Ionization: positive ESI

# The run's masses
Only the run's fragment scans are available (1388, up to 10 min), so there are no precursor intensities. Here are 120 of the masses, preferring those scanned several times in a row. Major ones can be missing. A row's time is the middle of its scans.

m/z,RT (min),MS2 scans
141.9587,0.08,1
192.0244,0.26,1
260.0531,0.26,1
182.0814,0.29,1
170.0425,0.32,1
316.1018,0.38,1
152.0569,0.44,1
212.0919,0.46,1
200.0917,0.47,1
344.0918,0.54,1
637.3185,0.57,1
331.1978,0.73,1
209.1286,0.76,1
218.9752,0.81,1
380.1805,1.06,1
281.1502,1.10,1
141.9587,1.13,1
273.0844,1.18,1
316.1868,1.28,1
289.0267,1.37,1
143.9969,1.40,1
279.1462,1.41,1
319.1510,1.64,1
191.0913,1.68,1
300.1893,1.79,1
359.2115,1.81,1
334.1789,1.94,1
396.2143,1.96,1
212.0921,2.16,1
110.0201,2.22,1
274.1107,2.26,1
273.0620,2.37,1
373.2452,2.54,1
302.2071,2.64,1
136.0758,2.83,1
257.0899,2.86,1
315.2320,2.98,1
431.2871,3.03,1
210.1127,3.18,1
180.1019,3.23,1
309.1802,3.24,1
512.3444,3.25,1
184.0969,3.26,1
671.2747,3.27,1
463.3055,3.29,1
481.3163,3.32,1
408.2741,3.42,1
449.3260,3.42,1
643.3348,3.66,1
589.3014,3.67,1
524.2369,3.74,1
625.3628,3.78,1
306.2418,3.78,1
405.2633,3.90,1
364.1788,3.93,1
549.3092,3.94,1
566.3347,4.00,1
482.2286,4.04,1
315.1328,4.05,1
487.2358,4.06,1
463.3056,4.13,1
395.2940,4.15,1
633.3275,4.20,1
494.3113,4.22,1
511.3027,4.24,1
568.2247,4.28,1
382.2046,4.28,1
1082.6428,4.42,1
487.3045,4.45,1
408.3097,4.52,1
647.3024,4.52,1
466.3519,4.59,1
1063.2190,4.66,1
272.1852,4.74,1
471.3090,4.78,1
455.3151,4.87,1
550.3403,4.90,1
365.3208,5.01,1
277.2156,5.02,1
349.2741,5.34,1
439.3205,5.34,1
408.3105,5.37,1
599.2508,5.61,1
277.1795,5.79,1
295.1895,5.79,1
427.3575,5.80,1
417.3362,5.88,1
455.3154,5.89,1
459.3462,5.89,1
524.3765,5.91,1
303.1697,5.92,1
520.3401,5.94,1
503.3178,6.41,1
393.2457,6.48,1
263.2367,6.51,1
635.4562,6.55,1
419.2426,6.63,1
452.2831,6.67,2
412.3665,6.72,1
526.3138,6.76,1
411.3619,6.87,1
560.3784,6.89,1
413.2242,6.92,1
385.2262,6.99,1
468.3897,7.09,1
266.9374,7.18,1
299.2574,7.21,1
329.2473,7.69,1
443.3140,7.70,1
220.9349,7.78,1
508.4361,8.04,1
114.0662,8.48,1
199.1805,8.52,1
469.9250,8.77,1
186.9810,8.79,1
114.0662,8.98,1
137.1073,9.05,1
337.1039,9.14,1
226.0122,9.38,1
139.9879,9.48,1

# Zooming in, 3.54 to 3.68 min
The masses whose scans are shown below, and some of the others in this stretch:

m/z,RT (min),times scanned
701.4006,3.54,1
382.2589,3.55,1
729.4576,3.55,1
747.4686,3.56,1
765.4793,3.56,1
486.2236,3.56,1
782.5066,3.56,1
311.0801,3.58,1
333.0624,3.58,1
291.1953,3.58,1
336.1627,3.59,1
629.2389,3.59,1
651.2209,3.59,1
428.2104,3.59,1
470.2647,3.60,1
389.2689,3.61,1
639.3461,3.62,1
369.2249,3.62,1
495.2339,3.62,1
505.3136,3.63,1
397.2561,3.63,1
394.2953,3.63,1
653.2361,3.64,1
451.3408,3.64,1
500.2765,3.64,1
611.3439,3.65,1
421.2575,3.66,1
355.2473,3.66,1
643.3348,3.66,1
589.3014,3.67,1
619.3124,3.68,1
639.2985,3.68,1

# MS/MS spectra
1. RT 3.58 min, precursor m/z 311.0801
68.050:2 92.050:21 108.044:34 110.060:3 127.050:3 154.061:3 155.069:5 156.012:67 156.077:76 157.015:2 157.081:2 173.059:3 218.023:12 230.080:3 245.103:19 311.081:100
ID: Level 2: Sulfadimethoxine | C12H14N4O4S | [M+H]+ | COc1cc(NS(=O)(=O)c2ccc(N)cc2)nc(OC)n1 The isomer Sulfadoxine (COc1ncnc(NS(=O)(=O)c2ccc(N)cc2)c1OC) fits about as well. Class: Benzenoids / Benzene and substituted derivatives.
Peak formulas, by exact mass: m/z 311.081 C12H15N4O4S+ precursor; m/z 245.103 C12H13N4O2+ (H2O2S lost); m/z 218.023 C6H8N3O4S+ (C6H7N lost); m/z 156.077 C6H10N3O2+ (C6H5NO2S lost); m/z 156.012 C6H6NO2S+ (C6H9N3O2 lost); m/z 154.061 C6H8N3O2+ (C6H7NO2S lost); m/z 127.050 C5H7N2O2+ (C7H8N2O2S lost); m/z 110.060 C6H8NO+; m/z 108.044 C6H6NO+; m/z 92.050 C6H6N+

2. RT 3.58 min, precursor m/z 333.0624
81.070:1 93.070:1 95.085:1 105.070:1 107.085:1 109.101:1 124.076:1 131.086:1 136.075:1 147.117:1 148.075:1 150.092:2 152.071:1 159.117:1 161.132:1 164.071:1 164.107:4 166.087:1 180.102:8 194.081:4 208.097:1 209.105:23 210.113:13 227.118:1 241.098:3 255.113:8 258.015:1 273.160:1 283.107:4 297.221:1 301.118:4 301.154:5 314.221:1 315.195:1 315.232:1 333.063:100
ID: Appears at about the same time as scan 1, and together they fit one molecule, C12H14N4O4S, as [M+H]+ there and [M+Na]+ here. So this ion is probably C12H14N4NaO4S+.

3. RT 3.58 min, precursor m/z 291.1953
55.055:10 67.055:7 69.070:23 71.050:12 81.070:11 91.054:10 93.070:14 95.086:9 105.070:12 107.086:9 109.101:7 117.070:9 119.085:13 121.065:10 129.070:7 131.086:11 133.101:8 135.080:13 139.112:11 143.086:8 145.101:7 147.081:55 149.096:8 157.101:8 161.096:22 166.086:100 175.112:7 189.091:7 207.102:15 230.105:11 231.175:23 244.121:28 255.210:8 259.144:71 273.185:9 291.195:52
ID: Best ion formula, uncertain: C18H27O3+. (p = 0.54).
Possible structures for C18H28O4 [M+H-H2O]+ (probability): CCCCCC(O)C=CC1=C(CCCCC(=O)O)CCC1=O 0.10; CCCCCC1C=CC(=O)C1C=CC(O)CCCCC(=O)O 0.06; CCCCCC(O)C=CC1=C(CCCCC(=O)O)C(=O)CC1 0.04; other 0.80
Peak formulas, by exact mass: m/z 291.195 C18H27O3+ precursor; m/z 273.185 C18H25O2+ (H2O lost); m/z 231.175 C16H23O+ (C2H4O2 lost); m/z 207.102 C12H15O3+ (C6H12 lost); m/z 189.091 C12H13O2+ (C6H14O lost); m/z 175.112 C12H15O+ (C6H12O2 lost); m/z 161.096 C11H13O+ (C7H14O2 lost); m/z 157.101 C12H13+ (C6H14O3 lost); m/z 149.096 C10H13O+ (C8H14O2 lost); m/z 147.081 C10H11O+ (C8H16O2 lost); m/z 145.101 C11H13+ (C7H14O3 lost); m/z 143.086 C11H11+ (C7H16O3 lost); m/z 139.112 C9H15O+ (C9H12O2 lost); m/z 135.080 C9H11O+ (C9H16O2 lost); m/z 133.101 C10H13+ (C8H14O3 lost); m/z 131.086 C10H11+ (C8H16O3 lost); m/z 129.070 C10H9+ (C8H18O3 lost); m/z 121.065 C8H9O+ (C10H18O2 lost); m/z 119.085 C9H11+ (C9H16O3 lost); m/z 117.070 C9H9+ (C9H18O3 lost); m/z 109.101 C8H13+ (C10H14O3 lost); m/z 107.086 C8H11+ (C10H16O3 lost); m/z 105.070 C8H9+ (C10H18O3 lost); m/z 95.086 C7H11+ (C11H16O3 lost); m/z 93.070 C7H9+ (C11H18O3 lost); m/z 91.054 C7H7+; m/z 81.070 C6H9+; m/z 71.050 C4H7O+; m/z 69.070 C5H9+; m/z 67.055 C5H7+; m/z 55.055 C4H7+

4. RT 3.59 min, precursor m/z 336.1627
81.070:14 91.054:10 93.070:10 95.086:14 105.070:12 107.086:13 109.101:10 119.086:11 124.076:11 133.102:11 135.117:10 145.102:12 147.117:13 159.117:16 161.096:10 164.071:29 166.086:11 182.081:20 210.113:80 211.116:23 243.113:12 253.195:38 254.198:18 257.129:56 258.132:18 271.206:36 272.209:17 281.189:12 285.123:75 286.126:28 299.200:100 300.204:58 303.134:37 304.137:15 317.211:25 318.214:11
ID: Fragments with one fitting formula: 159.117 C12H15+, 147.117 C11H15+, 145.102 C11H13+, 135.117 C10H15+, 133.102 C10H13+, 124.076 C7H10NO+, 119.086 C9H11+, 109.101 C8H13+, 107.086 C8H11+, 105.070 C8H9+, 95.086 C7H11+, 93.070 C7H9+, 91.054 C7H7+, 81.070 C6H9+.

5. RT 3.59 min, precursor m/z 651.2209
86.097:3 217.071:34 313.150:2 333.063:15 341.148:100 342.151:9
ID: Best ion formula, uncertain: C36H36NaO10+. This ion alone may not settle the call.

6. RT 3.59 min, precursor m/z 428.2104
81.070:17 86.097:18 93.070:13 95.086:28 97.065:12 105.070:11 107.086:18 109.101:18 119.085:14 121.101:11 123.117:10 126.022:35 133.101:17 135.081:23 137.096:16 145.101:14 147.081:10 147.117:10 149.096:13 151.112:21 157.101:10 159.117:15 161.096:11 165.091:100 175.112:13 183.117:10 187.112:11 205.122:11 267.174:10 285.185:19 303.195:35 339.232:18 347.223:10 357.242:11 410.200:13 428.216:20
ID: Losses from the precursor: H2O to 410.200. Candidate ion formulas, none certain: C21H34NO6S+ 0.71. Top candidate: [M+H]+ of C21H33NO6S. Under C21H34NO6S+: assigned ions: 410.200 C21H32NO5S+, 347.223 C21H31O4+, 303.195 C19H27O3+, 285.185 C19H25O2+, 267.174 C19H23O+, 205.122 C13H17O2+, 187.112 C13H15O+, 183.117 C14H15+, 175.112 C12H15O+, 165.091 C10H13O2+, 161.096 C11H13O+, 159.117 C12H15+, 157.101 C12H13+, 151.112 C10H15O+, 149.096 C10H13O+, 147.117 C11H15+, 147.081 C10H11O+, 145.101 C11H13+, 137.096 C9H13O+, 135.081 C9H11O+, 133.101 C10H13+, 126.022 C2H8NO3S+, 123.117 C9H15+, 121.101 C9H13+, 119.085 C9H11+, 109.101 C8H13+, 107.086 C8H11+, 105.070 C8H9+, 97.065 C6H9O+, 95.086 C7H11+, 93.070 C7H9+, 86.097 C5H12N+, 81.070 C6H9+.

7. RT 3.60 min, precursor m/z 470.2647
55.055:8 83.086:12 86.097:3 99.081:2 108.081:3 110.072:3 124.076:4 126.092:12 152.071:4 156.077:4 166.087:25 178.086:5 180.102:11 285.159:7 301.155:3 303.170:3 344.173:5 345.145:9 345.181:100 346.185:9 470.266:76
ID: Best ion formula, uncertain: C26H36N3O5+. Possibly formed in the source. (p = 0.89).
Peak formulas, by exact mass: m/z 470.266 C26H36N3O5+ precursor; m/z 345.181 C19H25N2O4+ (C7H11NO lost); m/z 345.145 C18H21N2O5+ (C8H15N lost); m/z 285.159 C17H21N2O2+ (C9H15NO3 lost); m/z 180.102 C10H14NO2+; m/z 178.086 C10H12NO2+; m/z 166.087 C9H12NO2+; m/z 156.077 C6H10N3O2+; m/z 126.092 C7H12NO+; m/z 83.086 C6H11+; m/z 55.055 C4H7+

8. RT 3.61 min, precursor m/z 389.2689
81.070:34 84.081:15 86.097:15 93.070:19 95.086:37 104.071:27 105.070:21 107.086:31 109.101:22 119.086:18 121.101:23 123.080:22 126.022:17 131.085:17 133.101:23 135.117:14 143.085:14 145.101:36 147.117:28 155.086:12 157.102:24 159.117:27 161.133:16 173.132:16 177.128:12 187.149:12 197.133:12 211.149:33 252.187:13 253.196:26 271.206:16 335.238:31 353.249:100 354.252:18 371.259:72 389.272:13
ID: Losses from the precursor: H2O to 371.259, 2 H2O to 353.249, 3 H2O to 335.238. Fragments with one fitting formula: 173.132 C13H17+, 161.133 C12H17+, 159.117 C12H15+, 157.102 C12H13+, 155.086 C12H11+, 147.117 C11H15+, 145.101 C11H13+, 143.085 C11H11+, 135.117 C10H15+, 133.101 C10H13+, 131.085 C10H11+, 121.101 C9H13+, 119.086 C9H11+, 109.101 C8H13+, 107.086 C8H11+, 105.070 C8H9+, 104.071 C4H10NO2+, 95.086 C7H11+, 93.070 C7H9+, 86.097 C5H12N+, 84.081 C5H10N+, 81.070 C6H9+. Possible markers: 84.081 (lysine or pipecolate immonium).

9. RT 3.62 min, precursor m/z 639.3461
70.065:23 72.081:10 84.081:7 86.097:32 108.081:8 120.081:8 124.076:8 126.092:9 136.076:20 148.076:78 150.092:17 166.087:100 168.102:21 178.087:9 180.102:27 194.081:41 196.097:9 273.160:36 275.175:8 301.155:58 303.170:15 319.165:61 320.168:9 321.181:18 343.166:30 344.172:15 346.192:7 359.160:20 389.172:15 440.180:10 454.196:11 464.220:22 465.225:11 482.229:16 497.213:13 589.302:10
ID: Fragments with one fitting formula: 150.092 C9H12NO+, 126.092 C7H12NO+, 120.081 C8H10N+, 108.081 C7H10N+, 86.097 C5H12N+, 84.081 C5H10N+, 72.081 C4H10N+, 70.065 C4H8N+. Possible markers: 86.097 (leucine or isoleucine immonium), 70.065 (proline immonium).

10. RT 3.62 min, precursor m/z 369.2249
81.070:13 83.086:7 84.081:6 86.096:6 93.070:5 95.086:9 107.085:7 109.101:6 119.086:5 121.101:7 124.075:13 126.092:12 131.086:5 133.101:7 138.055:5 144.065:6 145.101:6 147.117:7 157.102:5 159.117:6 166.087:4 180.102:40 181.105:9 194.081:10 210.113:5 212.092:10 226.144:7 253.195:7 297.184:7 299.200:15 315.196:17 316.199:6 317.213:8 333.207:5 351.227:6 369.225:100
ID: Fragments with one fitting formula: 159.117 C12H15+, 157.102 C12H13+, 147.117 C11H15+, 145.101 C11H13+, 144.065 C6H10NO3+, 133.101 C10H13+, 131.086 C10H11+, 126.092 C7H12NO+, 121.101 C9H13+, 119.086 C9H11+, 109.101 C8H13+, 107.085 C8H11+, 95.086 C7H11+, 93.070 C7H9+, 86.096 C5H12N+, 84.081 C5H10N+, 83.086 C6H11+, 81.070 C6H9+. Possible markers: 86.096 (leucine or isoleucine immonium).

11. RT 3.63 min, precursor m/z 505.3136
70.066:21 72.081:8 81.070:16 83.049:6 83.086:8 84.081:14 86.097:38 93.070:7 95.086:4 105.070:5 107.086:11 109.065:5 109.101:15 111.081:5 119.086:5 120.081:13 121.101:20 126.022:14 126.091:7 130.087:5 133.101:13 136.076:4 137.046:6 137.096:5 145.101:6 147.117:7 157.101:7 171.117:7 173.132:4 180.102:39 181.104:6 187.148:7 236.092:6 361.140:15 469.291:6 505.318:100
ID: Fragments with one fitting formula: 173.132 C13H17+, 171.117 C13H15+, 157.101 C12H13+, 147.117 C11H15+, 145.101 C11H13+, 133.101 C10H13+, 130.087 C6H12NO2+, 121.101 C9H13+, 120.081 C8H10N+, 119.086 C9H11+, 109.101 C8H13+, 107.086 C8H11+, 105.070 C8H9+, 95.086 C7H11+, 93.070 C7H9+, 86.097 C5H12N+, 84.081 C5H10N+, 83.086 C6H11+, 81.070 C6H9+, 72.081 C4H10N+, 70.066 C4H8N+. Possible markers: 120.081 (phenylalanine immonium), 86.097 (leucine or isoleucine immonium), 84.081 (lysine or pipecolate immonium).

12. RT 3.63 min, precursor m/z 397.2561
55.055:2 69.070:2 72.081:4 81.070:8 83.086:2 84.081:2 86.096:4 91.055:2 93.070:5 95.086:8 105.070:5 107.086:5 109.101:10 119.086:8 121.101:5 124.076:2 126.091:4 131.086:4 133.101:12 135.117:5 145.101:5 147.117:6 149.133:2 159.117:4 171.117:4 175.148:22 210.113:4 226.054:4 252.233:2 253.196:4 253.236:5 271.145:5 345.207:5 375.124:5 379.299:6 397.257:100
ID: Fragments with one fitting formula: 171.117 C13H15+, 159.117 C12H15+, 149.133 C11H17+, 147.117 C11H15+, 145.101 C11H13+, 135.117 C10H15+, 133.101 C10H13+, 131.086 C10H11+, 121.101 C9H13+, 119.086 C9H11+, 109.101 C8H13+, 107.086 C8H11+, 105.070 C8H9+, 95.086 C7H11+, 93.070 C7H9+, 91.055 C7H7+, 86.096 C5H12N+, 84.081 C5H10N+, 83.086 C6H11+, 81.070 C6H9+, 72.081 C4H10N+, 69.070 C5H9+, 55.055 C4H7+. Possible markers: 86.096 (leucine or isoleucine immonium).

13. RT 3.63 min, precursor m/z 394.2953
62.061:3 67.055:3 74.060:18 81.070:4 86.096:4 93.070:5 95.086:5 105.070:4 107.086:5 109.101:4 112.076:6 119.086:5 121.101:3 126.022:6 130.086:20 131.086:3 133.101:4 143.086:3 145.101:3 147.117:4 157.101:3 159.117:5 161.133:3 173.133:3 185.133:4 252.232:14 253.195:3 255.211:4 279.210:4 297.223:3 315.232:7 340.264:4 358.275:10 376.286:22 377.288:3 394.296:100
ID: Ion formula C23H40NO4+; adduct and structure open. (p = 0.94).
Peak formulas, by exact mass: m/z 394.296 C23H40NO4+ precursor; m/z 376.286 C23H38NO3+ (H2O lost); m/z 358.275 C23H36NO2+ (2 H2O lost); m/z 340.264 C23H34NO+ (3 H2O lost); m/z 315.232 C21H31O2+; m/z 297.223 C21H29O+; m/z 279.210 C21H27+; m/z 252.232 C16H30NO+ (C7H10O3 lost); m/z 185.133 C14H17+; m/z 173.133 C13H17+; m/z 161.133 C12H17+; m/z 159.117 C12H15+; m/z 157.101 C12H13+; m/z 147.117 C11H15+; m/z 145.101 C11H13+; m/z 143.086 C11H11+; m/z 133.101 C10H13+; m/z 131.086 C10H11+; m/z 130.086 C6H12NO2+; m/z 121.101 C9H13+; m/z 119.086 C9H11+; m/z 112.076 C6H10NO+; m/z 109.101 C8H13+; m/z 107.086 C8H11+; m/z 105.070 C8H9+; m/z 95.086 C7H11+; m/z 93.070 C7H9+; m/z 86.096 C5H12N+; m/z 81.070 C6H9+; m/z 74.060 C3H8NO+; m/z 67.055 C5H7+; m/z 62.061 C2H8NO+

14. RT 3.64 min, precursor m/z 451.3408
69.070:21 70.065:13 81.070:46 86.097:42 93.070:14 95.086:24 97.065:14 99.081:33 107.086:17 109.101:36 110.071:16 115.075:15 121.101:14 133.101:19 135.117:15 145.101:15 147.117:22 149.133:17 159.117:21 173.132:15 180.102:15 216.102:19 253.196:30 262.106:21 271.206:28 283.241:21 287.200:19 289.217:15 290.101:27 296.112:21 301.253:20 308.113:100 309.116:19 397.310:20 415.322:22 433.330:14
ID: Losses from the precursor: H2O to 433.330, 3 H2O to 397.310. Fragments with one fitting formula: 173.132 C13H17+, 159.117 C12H15+, 149.133 C11H17+, 147.117 C11H15+, 145.101 C11H13+, 135.117 C10H15+, 133.101 C10H13+, 121.101 C9H13+, 109.101 C8H13+, 107.086 C8H11+, 97.065 C6H9O+, 95.086 C7H11+, 93.070 C7H9+, 86.097 C5H12N+, 81.070 C6H9+, 70.065 C4H8N+, 69.070 C5H9+. Possible markers: 86.097 (leucine or isoleucine immonium).

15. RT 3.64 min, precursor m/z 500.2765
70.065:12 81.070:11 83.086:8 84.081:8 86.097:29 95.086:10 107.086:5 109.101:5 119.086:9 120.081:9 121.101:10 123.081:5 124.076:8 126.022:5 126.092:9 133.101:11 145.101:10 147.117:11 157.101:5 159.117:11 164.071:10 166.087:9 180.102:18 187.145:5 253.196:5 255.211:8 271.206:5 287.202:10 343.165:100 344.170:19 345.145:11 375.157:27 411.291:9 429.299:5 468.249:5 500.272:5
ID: Candidate ion formulas, none certain: C25H43NO7P+ 0.63. Top candidate: [M+H]+ of C25H42NO7P. Under C25H43NO7P+: fragments: 468.249 C24H39NO6P+, 375.157 C17H28O7P+, 345.145 C16H26O6P+, 343.165 C17H28O5P+, 287.202 C19H27O2+, 271.206 C19H27O+, 255.211 C19H27+, 253.196 C19H25+, 180.102 C10H14NO2+, 166.087 C9H12NO2+, 164.071 C9H10NO2+, 159.117 C12H15+, 157.101 C12H13+, 147.117 C11H15+, 145.101 C11H13+, 133.101 C10H13+, 126.092 C7H12NO+, 124.076 C7H10NO+, 123.081 C8H11O+, 121.101 C9H13+, 120.081 C8H10N+, 119.086 C9H11+, 109.101 C8H13+, 107.086 C8H11+, 95.086 C7H11+, 86.097 C5H12N+, 84.081 C5H10N+, 83.086 C6H11+, 81.070 C6H9+, 70.065 C4H8N+.

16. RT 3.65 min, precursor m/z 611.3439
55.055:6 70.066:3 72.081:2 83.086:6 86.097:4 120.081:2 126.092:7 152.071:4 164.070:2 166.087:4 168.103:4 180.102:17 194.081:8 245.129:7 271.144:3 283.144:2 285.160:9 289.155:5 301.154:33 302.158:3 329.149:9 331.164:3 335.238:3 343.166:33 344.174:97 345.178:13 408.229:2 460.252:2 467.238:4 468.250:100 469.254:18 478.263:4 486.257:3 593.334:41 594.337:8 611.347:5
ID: Likely formula C33H46N4O7 ([M+H]+, ion C33H47N4O7+). (p = 0.97). Likely class: Tetrapyrroles and derivatives.
Peak formulas, by exact mass: m/z 611.347 C33H47N4O7+ precursor; m/z 593.334 C33H45N4O6+ (H2O lost); m/z 468.250 C26H34N3O5+ (C7H13NO2 lost); m/z 344.174 C19H24N2O4+•; m/z 343.166 C19H23N2O4+; m/z 329.149 C18H21N2O4+; m/z 301.154 C17H21N2O3+; m/z 289.155 C16H21N2O3+; m/z 285.160 C17H21N2O2+; m/z 245.129 C14H17N2O2+; m/z 194.081 C10H12NO3+; m/z 180.102 C10H14NO2+; m/z 166.087 C9H12NO2+; m/z 126.092 C7H12NO+; m/z 83.086 C6H11+; m/z 55.055 C4H7+

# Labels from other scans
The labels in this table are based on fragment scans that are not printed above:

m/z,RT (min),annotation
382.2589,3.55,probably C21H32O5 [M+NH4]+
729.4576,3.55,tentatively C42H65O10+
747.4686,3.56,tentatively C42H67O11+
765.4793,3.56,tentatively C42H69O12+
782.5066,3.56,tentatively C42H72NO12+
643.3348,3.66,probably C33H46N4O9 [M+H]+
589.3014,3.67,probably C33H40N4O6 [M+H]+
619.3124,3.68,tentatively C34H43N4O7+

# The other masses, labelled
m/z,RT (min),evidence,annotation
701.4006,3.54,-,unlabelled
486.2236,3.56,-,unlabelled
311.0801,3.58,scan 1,"putatively Sulfadimethoxine or an isomer, C12H14N4O4S [M+H]+, often an added standard"
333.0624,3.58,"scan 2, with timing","probably [M+Na]+ of the molecule that gives 311.0801 (putatively Sulfadimethoxine or an isomer), often an added standard"
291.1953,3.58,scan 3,tentatively C18H27O3+
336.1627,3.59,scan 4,unlabelled
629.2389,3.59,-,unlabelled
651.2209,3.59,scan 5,tentatively C36H36NaO10+
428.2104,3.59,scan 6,unlabelled
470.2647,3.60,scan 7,tentatively C26H36N3O5+
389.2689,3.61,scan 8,unlabelled
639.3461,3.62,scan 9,unlabelled
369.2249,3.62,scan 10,unlabelled
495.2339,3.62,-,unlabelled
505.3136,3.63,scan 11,unlabelled
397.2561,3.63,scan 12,unlabelled
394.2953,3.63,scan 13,C23H40NO4+
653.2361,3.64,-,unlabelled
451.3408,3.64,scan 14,unlabelled
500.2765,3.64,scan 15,unlabelled
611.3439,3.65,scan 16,probably C33H46N4O7 [M+H]+
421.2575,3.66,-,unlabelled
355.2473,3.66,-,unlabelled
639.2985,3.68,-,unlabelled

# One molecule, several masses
- At 3.58 min, 2 masses probably come from one molecule, putatively Sulfadimethoxine or an isomer (C12H14N4O4S), often an added standard: 311.0801 [M+H]+ and 333.0624 [M+Na]+.